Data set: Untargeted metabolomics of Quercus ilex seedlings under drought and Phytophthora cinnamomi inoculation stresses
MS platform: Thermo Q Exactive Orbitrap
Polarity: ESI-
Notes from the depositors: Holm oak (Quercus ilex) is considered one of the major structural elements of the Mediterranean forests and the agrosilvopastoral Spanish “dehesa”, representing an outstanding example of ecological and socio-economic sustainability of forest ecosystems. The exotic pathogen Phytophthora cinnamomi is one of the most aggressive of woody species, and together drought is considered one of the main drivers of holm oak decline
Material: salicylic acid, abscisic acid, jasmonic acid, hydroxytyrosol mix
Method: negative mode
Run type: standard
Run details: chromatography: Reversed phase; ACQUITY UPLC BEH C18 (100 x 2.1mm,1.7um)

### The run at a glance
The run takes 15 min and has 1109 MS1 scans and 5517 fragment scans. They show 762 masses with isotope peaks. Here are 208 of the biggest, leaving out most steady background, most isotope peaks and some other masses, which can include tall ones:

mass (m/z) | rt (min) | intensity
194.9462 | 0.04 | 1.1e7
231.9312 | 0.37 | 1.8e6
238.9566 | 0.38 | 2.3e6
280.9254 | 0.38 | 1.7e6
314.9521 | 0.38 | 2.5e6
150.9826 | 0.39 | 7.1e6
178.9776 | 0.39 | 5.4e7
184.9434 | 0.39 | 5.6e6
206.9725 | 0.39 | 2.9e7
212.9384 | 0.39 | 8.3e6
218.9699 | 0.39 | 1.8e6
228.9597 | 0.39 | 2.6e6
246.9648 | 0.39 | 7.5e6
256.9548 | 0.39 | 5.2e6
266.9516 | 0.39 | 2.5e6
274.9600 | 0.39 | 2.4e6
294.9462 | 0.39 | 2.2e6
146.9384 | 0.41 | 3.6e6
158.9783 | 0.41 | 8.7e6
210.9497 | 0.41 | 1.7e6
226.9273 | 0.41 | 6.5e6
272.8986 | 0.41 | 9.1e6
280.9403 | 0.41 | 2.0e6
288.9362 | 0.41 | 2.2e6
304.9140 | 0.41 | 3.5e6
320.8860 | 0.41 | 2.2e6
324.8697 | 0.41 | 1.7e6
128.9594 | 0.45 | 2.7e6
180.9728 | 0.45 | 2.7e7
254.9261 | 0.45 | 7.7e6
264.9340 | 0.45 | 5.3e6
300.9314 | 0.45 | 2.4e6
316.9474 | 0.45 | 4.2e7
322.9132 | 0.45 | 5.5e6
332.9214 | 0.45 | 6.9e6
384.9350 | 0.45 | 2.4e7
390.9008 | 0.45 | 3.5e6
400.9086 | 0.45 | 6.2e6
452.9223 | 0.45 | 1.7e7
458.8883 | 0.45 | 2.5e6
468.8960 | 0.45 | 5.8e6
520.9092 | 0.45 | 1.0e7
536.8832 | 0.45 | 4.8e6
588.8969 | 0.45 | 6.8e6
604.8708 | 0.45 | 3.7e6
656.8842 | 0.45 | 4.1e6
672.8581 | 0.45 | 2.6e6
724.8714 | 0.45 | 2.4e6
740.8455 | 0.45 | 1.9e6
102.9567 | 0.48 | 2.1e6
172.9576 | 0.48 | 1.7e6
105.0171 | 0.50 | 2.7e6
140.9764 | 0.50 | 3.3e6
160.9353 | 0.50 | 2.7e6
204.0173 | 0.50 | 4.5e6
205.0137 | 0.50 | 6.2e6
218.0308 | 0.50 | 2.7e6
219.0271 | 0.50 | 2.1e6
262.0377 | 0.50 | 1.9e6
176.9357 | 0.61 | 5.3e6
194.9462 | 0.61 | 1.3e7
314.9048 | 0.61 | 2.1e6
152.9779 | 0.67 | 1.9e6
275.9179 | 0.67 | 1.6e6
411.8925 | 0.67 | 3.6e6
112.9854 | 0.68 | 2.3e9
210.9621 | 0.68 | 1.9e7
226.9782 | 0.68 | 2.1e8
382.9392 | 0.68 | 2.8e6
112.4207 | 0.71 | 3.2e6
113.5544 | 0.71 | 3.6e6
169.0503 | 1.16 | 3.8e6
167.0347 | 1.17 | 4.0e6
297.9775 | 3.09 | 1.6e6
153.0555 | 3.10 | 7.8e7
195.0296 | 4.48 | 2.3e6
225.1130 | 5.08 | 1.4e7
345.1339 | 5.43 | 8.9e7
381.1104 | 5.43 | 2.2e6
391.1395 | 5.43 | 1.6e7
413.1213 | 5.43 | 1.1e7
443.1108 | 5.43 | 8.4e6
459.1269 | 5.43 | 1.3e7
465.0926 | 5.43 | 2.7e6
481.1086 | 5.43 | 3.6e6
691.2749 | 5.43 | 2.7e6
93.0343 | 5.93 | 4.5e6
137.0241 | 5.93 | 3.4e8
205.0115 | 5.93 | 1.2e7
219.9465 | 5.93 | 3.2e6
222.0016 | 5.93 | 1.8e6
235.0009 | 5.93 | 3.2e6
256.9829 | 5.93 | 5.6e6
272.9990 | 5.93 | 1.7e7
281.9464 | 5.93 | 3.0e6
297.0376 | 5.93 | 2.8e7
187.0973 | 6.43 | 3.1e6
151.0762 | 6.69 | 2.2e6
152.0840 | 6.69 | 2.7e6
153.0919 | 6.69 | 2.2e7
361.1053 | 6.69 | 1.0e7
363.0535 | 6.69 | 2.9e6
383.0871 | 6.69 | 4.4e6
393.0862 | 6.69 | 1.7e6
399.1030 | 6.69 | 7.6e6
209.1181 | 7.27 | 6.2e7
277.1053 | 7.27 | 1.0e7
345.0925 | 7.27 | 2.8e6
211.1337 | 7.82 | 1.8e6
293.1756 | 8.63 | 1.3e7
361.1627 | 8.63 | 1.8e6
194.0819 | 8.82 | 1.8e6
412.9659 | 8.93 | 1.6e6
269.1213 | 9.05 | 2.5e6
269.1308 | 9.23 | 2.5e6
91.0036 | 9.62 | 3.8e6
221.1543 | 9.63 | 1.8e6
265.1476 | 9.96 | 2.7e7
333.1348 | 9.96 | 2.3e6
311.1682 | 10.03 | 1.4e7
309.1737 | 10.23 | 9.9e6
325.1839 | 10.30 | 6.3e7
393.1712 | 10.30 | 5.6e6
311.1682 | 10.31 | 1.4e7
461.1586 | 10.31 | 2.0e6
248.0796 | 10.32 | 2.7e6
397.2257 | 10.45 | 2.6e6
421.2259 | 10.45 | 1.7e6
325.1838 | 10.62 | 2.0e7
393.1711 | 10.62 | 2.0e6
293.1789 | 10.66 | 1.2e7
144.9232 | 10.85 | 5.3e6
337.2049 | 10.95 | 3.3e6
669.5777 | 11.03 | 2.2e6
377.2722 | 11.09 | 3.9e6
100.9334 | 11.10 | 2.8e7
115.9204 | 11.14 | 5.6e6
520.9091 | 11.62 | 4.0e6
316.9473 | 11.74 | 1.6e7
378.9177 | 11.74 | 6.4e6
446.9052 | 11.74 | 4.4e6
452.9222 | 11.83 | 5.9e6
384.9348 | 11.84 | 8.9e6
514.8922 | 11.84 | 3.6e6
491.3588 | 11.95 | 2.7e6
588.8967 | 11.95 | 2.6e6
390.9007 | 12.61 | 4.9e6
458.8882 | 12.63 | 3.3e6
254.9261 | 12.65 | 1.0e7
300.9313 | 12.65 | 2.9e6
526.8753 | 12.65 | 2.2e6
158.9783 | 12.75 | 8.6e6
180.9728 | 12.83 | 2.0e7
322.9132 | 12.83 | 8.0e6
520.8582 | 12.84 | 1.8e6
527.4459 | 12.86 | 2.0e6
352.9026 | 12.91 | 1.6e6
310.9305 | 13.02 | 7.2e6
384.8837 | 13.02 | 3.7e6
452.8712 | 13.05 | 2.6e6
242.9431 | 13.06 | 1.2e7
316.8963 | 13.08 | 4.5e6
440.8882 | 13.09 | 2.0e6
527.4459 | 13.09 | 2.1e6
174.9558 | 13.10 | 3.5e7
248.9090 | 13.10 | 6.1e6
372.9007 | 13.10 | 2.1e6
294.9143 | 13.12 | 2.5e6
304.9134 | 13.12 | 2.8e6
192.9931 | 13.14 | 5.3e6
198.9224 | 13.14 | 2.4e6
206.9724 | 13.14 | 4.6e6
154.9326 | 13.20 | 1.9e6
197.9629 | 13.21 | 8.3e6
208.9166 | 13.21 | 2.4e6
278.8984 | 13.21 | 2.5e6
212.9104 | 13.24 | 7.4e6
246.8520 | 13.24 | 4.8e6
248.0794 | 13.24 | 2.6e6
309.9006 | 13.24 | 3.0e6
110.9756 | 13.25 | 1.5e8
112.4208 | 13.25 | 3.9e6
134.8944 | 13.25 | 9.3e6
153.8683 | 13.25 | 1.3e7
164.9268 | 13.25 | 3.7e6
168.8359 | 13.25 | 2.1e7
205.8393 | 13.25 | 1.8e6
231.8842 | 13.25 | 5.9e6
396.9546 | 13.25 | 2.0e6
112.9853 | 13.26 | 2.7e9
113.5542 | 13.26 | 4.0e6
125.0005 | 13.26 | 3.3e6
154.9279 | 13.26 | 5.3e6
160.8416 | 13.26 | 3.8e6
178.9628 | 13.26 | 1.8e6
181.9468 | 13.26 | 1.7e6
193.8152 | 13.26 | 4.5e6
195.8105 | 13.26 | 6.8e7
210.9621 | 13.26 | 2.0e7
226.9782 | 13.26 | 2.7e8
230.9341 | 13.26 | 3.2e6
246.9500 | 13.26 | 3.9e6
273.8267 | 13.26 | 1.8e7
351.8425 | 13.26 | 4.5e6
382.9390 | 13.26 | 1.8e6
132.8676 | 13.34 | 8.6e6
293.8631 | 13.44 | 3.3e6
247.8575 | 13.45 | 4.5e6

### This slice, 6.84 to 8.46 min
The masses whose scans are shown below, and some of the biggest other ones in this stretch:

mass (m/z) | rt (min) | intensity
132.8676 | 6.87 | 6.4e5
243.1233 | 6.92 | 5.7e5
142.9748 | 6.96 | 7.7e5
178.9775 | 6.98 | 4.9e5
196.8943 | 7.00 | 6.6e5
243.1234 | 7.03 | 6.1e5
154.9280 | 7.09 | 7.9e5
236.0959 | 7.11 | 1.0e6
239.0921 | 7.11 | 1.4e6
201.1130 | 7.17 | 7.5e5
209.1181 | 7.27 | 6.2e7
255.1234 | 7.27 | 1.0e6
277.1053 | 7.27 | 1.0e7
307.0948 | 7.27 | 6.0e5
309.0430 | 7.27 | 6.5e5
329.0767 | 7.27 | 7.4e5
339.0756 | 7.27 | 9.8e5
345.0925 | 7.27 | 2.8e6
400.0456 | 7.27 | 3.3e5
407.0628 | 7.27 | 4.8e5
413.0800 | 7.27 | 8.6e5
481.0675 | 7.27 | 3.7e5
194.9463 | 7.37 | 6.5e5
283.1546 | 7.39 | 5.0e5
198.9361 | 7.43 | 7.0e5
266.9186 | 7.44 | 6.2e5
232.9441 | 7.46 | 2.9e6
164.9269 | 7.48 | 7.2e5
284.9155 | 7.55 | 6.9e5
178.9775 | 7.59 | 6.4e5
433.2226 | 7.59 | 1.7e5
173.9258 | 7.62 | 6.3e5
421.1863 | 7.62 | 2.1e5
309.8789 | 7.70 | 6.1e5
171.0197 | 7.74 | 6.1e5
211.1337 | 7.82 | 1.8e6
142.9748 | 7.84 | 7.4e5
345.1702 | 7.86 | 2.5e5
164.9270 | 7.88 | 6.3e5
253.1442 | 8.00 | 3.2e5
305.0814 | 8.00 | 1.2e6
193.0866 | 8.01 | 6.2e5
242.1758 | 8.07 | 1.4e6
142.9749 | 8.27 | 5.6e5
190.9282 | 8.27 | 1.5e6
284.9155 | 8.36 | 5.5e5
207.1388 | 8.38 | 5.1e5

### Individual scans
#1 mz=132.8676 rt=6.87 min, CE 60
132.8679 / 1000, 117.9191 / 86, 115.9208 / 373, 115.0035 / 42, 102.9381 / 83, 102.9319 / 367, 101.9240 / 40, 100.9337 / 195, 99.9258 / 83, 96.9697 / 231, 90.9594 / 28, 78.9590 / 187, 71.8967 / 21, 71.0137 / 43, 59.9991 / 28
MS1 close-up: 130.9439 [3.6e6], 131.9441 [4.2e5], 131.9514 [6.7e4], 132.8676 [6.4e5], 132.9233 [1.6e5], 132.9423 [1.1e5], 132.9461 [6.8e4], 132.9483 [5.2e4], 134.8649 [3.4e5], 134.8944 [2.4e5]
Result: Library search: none. No confident formula.

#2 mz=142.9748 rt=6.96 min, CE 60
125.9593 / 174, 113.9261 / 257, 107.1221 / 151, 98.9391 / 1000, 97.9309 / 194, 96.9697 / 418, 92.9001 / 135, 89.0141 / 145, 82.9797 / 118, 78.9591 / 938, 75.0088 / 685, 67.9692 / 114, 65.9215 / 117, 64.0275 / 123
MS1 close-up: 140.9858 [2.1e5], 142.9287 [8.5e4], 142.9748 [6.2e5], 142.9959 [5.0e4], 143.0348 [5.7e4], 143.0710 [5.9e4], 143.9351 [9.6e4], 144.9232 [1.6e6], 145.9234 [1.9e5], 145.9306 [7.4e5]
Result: Tentative composition CH4O6P-. Some main peaks are unassigned, so the spectrum may be mixed.

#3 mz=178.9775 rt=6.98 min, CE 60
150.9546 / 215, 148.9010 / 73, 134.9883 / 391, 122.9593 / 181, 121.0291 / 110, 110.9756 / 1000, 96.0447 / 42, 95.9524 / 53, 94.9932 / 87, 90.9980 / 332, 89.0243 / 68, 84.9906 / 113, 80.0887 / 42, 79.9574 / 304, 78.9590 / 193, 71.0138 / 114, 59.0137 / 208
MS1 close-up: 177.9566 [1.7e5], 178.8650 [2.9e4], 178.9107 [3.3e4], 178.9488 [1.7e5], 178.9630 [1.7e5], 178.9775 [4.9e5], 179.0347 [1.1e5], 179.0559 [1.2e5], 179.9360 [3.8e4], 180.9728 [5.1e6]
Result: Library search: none. No confident formula. Neutral losses: CO2 to 134.9883. The spectrum may be mixed.

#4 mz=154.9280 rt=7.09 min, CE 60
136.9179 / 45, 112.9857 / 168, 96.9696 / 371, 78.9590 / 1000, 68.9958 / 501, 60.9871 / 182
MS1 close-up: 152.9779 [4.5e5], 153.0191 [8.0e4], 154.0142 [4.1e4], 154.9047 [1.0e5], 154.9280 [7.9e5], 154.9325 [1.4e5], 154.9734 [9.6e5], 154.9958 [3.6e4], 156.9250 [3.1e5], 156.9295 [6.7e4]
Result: Reads as inorganic or metal-containing ion. The spectrum may be mixed.

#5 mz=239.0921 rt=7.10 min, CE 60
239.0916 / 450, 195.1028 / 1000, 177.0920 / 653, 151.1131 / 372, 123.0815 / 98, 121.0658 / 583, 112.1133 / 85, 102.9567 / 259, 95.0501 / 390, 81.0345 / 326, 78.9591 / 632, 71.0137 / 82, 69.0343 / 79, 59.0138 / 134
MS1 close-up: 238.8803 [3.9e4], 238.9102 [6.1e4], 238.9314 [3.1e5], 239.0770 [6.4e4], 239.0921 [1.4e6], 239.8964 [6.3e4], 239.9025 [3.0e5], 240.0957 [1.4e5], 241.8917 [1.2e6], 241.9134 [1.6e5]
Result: Ion C12H15O5-, likely [M-H]- of C12H16O5; structure open.
Ranked candidates for C12H16O5 [M-H]-:
  2-carboxyethyl-5-furanpentanoic acid, O=C(O)CCCCc1ccc(CCC(=O)O)o1 (0.21)
  CMPF, CCCc1oc(CCC(=O)O)c(C(=O)O)c1C (0.03)
  something else (0.76)
Peak assignments:
  59.0138: C2H3O2-
  69.0343: C4H5O-
  71.0137: C3H3O2-
  81.0345: C5H5O-
  95.0501: C6H7O-
  121.0658: C8H9O-
  123.0815: C8H11O-
  151.1131: C10H15O- (loss of C2O4)
  177.0920: C11H13O2- (loss of CH2O3)
  195.1028: C11H15O3- (loss of CO2)
  239.0916: precursor

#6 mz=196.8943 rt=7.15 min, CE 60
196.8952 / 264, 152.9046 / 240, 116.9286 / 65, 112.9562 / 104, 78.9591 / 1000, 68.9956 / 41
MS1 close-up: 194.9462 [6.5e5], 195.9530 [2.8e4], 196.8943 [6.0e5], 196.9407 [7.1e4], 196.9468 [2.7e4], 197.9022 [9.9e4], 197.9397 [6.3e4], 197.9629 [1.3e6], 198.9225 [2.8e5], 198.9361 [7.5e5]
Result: Reads as inorganic or metal-containing ion.

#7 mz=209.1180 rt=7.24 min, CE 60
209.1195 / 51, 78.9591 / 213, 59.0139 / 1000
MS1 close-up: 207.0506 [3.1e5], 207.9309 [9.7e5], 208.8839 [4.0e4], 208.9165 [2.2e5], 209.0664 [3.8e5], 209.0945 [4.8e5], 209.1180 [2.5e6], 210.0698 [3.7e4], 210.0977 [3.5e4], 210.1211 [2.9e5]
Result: [M-H]- of C12H18O3, probably Jasmonic acid, CCC=CCC1C(=O)CCC1CC(=O)O.
Ranked candidates for C12H18O3 [M-H]-:
  Jasmonic acid, CCC=CCC1C(=O)CCC1CC(=O)O (0.76)
  something else (0.24)
Peak assignments:
  59.0139: C2H3O2- acetate or sugar cross-ring ion
  209.1195: precursor

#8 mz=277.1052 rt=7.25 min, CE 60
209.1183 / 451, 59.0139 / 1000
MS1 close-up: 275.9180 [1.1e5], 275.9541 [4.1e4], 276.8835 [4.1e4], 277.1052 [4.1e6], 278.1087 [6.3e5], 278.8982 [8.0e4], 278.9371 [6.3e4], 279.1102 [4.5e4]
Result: Elutes with scan 7, and the two masses fit one molecule, C12H18O3, as [M-H]- there and [M-H+HCOONa]- here. That would make the ion C13H18NaO5-.
Peak assignments:
  59.0139: C2H3O2-
  209.1183: C12H17O3- (loss of CHNaO2)

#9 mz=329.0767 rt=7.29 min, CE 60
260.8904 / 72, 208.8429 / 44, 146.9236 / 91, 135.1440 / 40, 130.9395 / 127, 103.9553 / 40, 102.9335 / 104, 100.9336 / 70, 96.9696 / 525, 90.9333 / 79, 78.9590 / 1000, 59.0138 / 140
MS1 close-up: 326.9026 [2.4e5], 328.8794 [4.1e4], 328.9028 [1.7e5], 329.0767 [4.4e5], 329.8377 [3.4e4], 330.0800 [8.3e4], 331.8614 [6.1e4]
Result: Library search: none. No confident formula.

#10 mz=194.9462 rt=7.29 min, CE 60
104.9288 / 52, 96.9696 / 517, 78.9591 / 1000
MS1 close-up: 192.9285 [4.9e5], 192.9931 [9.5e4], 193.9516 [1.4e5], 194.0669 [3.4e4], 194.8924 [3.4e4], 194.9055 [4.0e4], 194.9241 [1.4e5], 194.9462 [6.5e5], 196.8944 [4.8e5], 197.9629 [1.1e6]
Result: Reads as inorganic or metal-containing ion.

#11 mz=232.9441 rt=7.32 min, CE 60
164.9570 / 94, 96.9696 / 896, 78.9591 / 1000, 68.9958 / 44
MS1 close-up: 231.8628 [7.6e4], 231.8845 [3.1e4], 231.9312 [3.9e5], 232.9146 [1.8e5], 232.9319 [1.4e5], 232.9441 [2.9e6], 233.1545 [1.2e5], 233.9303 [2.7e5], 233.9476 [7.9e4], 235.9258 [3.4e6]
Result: Reads as inorganic or metal-containing ion.

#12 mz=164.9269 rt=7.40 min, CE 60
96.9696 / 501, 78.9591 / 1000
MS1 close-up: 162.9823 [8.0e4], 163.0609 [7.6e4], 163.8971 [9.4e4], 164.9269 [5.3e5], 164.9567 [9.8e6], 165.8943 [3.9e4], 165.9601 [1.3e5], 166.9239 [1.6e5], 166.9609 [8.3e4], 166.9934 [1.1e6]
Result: Reads as inorganic or metal-containing ion. The spectrum may be mixed.

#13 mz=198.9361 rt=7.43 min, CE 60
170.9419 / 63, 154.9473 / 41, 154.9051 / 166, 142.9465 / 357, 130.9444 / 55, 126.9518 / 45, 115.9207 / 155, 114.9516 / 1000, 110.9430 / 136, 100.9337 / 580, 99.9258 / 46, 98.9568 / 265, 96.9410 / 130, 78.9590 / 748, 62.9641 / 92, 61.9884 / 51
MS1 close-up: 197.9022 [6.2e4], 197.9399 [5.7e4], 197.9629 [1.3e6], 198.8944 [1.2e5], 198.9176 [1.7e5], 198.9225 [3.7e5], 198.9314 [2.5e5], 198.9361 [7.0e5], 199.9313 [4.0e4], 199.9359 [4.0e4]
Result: Reads as inorganic or metal-containing ion. The spectrum may be mixed.

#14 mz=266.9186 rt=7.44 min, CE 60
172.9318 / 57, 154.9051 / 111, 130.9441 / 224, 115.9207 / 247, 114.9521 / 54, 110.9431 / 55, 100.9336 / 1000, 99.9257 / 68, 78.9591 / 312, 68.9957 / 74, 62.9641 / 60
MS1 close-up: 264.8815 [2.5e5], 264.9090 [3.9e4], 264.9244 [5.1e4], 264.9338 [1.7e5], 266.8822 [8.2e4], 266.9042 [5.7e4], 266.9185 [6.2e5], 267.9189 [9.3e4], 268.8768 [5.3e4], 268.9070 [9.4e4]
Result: Reads as inorganic or metal-containing ion.

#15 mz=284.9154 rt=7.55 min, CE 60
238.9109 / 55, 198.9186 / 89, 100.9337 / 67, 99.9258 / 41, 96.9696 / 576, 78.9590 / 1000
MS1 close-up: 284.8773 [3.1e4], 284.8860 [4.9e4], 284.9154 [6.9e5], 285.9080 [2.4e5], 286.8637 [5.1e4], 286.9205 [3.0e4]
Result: Reads as inorganic or metal-containing ion.

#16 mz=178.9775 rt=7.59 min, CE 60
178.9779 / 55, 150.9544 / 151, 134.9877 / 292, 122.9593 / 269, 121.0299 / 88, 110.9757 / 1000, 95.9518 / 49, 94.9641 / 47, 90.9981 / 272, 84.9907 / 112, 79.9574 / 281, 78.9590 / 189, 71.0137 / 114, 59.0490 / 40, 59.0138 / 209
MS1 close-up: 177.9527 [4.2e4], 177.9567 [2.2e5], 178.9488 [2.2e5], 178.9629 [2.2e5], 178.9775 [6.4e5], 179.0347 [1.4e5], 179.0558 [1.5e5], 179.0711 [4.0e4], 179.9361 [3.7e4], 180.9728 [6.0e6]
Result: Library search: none. No confident formula. The spectrum may be mixed.

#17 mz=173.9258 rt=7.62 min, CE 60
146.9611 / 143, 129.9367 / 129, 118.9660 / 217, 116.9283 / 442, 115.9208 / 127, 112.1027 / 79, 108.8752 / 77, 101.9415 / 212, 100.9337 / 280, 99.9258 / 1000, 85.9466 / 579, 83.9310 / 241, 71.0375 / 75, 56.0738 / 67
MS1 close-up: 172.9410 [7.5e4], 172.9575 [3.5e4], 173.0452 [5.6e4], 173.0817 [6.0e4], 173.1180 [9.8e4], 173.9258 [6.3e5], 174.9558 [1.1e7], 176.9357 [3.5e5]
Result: Reads as inorganic or metal-containing ion.

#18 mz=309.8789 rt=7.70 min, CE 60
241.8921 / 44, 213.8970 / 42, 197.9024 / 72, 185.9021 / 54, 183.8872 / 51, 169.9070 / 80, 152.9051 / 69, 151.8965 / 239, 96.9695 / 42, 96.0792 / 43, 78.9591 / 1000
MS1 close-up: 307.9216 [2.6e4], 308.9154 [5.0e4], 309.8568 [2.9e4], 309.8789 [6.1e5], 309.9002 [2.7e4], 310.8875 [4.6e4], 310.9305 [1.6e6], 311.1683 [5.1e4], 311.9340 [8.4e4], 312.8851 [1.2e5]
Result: Reads as inorganic or metal-containing ion.

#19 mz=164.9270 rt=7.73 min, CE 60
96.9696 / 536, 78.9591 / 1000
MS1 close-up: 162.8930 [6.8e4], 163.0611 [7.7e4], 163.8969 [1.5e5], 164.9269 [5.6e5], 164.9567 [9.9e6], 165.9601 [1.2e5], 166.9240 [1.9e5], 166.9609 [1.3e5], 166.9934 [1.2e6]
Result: Reads as inorganic or metal-containing ion. The spectrum may be mixed.

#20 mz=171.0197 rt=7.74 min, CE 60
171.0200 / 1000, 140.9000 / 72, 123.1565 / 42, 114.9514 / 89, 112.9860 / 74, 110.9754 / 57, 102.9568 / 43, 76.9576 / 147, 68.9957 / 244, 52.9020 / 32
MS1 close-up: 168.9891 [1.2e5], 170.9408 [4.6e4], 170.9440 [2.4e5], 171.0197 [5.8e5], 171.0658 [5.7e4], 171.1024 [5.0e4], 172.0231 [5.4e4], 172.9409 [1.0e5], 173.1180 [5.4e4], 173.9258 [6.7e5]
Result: Composition C9H3N2O2-; not identified further. May be an in-source fragment.

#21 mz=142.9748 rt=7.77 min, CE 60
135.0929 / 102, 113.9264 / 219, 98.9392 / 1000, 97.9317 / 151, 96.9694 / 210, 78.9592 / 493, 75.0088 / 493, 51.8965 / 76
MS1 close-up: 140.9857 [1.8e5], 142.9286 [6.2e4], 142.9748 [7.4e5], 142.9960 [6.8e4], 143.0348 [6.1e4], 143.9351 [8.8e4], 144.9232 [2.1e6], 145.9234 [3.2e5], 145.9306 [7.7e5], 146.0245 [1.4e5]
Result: Tentative composition CH4O6P-. Some main peaks are unassigned, so the spectrum may be mixed.

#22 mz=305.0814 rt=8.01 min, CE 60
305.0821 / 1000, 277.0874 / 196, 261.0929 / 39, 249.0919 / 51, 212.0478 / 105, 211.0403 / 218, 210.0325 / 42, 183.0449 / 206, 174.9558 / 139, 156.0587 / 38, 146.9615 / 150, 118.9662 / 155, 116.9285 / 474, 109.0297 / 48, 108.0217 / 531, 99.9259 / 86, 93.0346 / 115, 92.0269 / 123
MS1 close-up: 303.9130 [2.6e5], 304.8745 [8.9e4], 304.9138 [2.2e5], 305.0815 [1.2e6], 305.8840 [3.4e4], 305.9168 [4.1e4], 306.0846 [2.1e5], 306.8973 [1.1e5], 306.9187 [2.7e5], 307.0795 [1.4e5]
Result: Ion C19H13O4-, likely [M-H]- of C19H14O4; structure open.
Peak assignments:
  92.0269: C6H4O-•
  93.0346: C6H5O-
  108.0217: C6H4O2-•
  109.0297: C6H5O2-
  183.0449: C12H7O2-
  211.0403: C13H7O3- (loss of C6H6O)
  212.0478: C13H8O3-•
  249.0919: C17H13O2- (loss of C2O2)
  261.0929: C18H13O2- (loss of CO2)
  277.0874: C18H13O3- (loss of CO)
  305.0821: precursor

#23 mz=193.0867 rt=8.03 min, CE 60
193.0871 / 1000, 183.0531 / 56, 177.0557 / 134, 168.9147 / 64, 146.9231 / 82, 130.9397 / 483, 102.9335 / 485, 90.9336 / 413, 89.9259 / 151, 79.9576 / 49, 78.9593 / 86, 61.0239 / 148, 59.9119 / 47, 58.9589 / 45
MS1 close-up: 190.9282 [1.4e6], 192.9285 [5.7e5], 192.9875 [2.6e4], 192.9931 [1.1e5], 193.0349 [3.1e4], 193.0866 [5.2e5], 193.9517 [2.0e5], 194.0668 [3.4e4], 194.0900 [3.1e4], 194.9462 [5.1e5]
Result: Tentative composition C11H13O3-. Some main peaks are unassigned, so the spectrum may be mixed. The spectrum may be mixed.

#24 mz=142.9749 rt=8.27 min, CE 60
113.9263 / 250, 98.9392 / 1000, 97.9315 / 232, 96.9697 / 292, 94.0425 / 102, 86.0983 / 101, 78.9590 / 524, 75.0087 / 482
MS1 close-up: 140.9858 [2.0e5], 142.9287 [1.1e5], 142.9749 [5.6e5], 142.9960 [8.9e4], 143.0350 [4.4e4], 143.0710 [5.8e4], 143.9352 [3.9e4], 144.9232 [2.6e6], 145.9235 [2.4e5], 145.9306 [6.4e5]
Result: Tentative composition CH4O6P-. Some main peaks are unassigned, so the spectrum may be mixed.

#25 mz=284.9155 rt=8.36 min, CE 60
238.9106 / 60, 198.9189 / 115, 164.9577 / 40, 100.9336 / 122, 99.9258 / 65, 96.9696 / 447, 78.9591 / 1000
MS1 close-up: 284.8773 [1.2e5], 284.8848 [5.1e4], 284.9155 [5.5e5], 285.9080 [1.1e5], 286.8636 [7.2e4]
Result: Reads as inorganic or metal-containing ion.

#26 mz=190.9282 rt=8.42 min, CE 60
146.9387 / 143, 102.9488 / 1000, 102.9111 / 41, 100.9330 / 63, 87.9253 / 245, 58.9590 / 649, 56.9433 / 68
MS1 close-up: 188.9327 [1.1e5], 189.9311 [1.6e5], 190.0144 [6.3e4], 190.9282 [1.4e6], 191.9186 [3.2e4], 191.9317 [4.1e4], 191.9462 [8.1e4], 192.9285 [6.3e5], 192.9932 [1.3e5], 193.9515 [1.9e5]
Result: Reads as inorganic or metal-containing ion.

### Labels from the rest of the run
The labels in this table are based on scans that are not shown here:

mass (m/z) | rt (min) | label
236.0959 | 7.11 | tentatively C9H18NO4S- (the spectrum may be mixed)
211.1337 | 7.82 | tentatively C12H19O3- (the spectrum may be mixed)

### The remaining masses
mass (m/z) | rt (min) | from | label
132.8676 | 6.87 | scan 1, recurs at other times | unknown (perhaps background, or a peak's tail)
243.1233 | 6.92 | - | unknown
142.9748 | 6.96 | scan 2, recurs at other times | tentatively CH4O6P- (the spectrum may be mixed) (perhaps background, or a peak's tail)
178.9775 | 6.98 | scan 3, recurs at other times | unknown (perhaps background, or a peak's tail)
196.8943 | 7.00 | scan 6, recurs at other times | probably an inorganic or metal-containing ion (perhaps background, or a peak's tail)
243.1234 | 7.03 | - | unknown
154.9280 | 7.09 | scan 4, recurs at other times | probably an inorganic or metal-containing ion (perhaps background, or a peak's tail)
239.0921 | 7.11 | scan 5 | probably C12H16O5 [M-H]-
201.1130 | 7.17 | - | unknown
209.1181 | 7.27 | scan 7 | likely Jasmonic acid, C12H18O3 [M-H]-
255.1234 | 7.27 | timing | probably [M+HCOO]- of the molecule that gives 209.1181 (likely Jasmonic acid)
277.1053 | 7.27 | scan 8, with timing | probably [M-H+HCOONa]- of the molecule that gives 209.1181 (likely Jasmonic acid)
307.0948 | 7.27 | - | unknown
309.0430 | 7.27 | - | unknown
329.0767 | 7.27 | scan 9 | unknown
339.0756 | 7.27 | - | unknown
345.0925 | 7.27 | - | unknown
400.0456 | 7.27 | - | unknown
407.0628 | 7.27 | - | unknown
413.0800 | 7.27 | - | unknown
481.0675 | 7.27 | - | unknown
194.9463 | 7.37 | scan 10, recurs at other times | probably an inorganic or metal-containing ion (perhaps background, or a peak's tail)
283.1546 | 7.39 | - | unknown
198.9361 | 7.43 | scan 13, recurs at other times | probably an inorganic or metal-containing ion (perhaps background, or a peak's tail)
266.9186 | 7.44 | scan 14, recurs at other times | probably an inorganic or metal-containing ion (perhaps background, or a peak's tail)
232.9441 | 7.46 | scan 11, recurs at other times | probably an inorganic or metal-containing ion (perhaps background, or a peak's tail)
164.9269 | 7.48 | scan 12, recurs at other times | probably an inorganic or metal-containing ion (perhaps background, or a peak's tail)
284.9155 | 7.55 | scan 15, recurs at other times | probably an inorganic or metal-containing ion (perhaps background, or a peak's tail)
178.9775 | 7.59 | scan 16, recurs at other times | unknown (perhaps background, or a peak's tail)
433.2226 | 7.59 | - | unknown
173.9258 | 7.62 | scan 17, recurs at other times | probably an inorganic or metal-containing ion (perhaps background, or a peak's tail)
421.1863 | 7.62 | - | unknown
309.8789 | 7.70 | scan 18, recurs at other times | probably an inorganic or metal-containing ion (perhaps background, or a peak's tail)
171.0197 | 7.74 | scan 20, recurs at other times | probably C9H3N2O2- (perhaps background, or a peak's tail)
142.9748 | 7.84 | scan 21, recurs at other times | tentatively CH4O6P- (the spectrum may be mixed) (perhaps background, or a peak's tail)
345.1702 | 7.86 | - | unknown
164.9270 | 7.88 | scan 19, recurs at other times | probably an inorganic or metal-containing ion (perhaps background, or a peak's tail)
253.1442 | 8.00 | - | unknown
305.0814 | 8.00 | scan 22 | probably C19H14O4 [M-H]-
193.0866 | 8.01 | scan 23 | tentatively C11H13O3- (the spectrum may be mixed)
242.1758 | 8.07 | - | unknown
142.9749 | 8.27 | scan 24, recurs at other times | tentatively CH4O6P- (the spectrum may be mixed) (perhaps background, or a peak's tail)
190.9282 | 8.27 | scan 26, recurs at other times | probably an inorganic or metal-containing ion (perhaps background, or a peak's tail)
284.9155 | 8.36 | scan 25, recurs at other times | probably an inorganic or metal-containing ion (perhaps background, or a peak's tail)
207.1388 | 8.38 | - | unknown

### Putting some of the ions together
- At 7.27 min, 3 masses probably come from one molecule, likely Jasmonic acid (C12H18O3): 209.1181 [M-H]-, 255.1234 [M+HCOO]- and 277.1053 [M-H+HCOONa]-.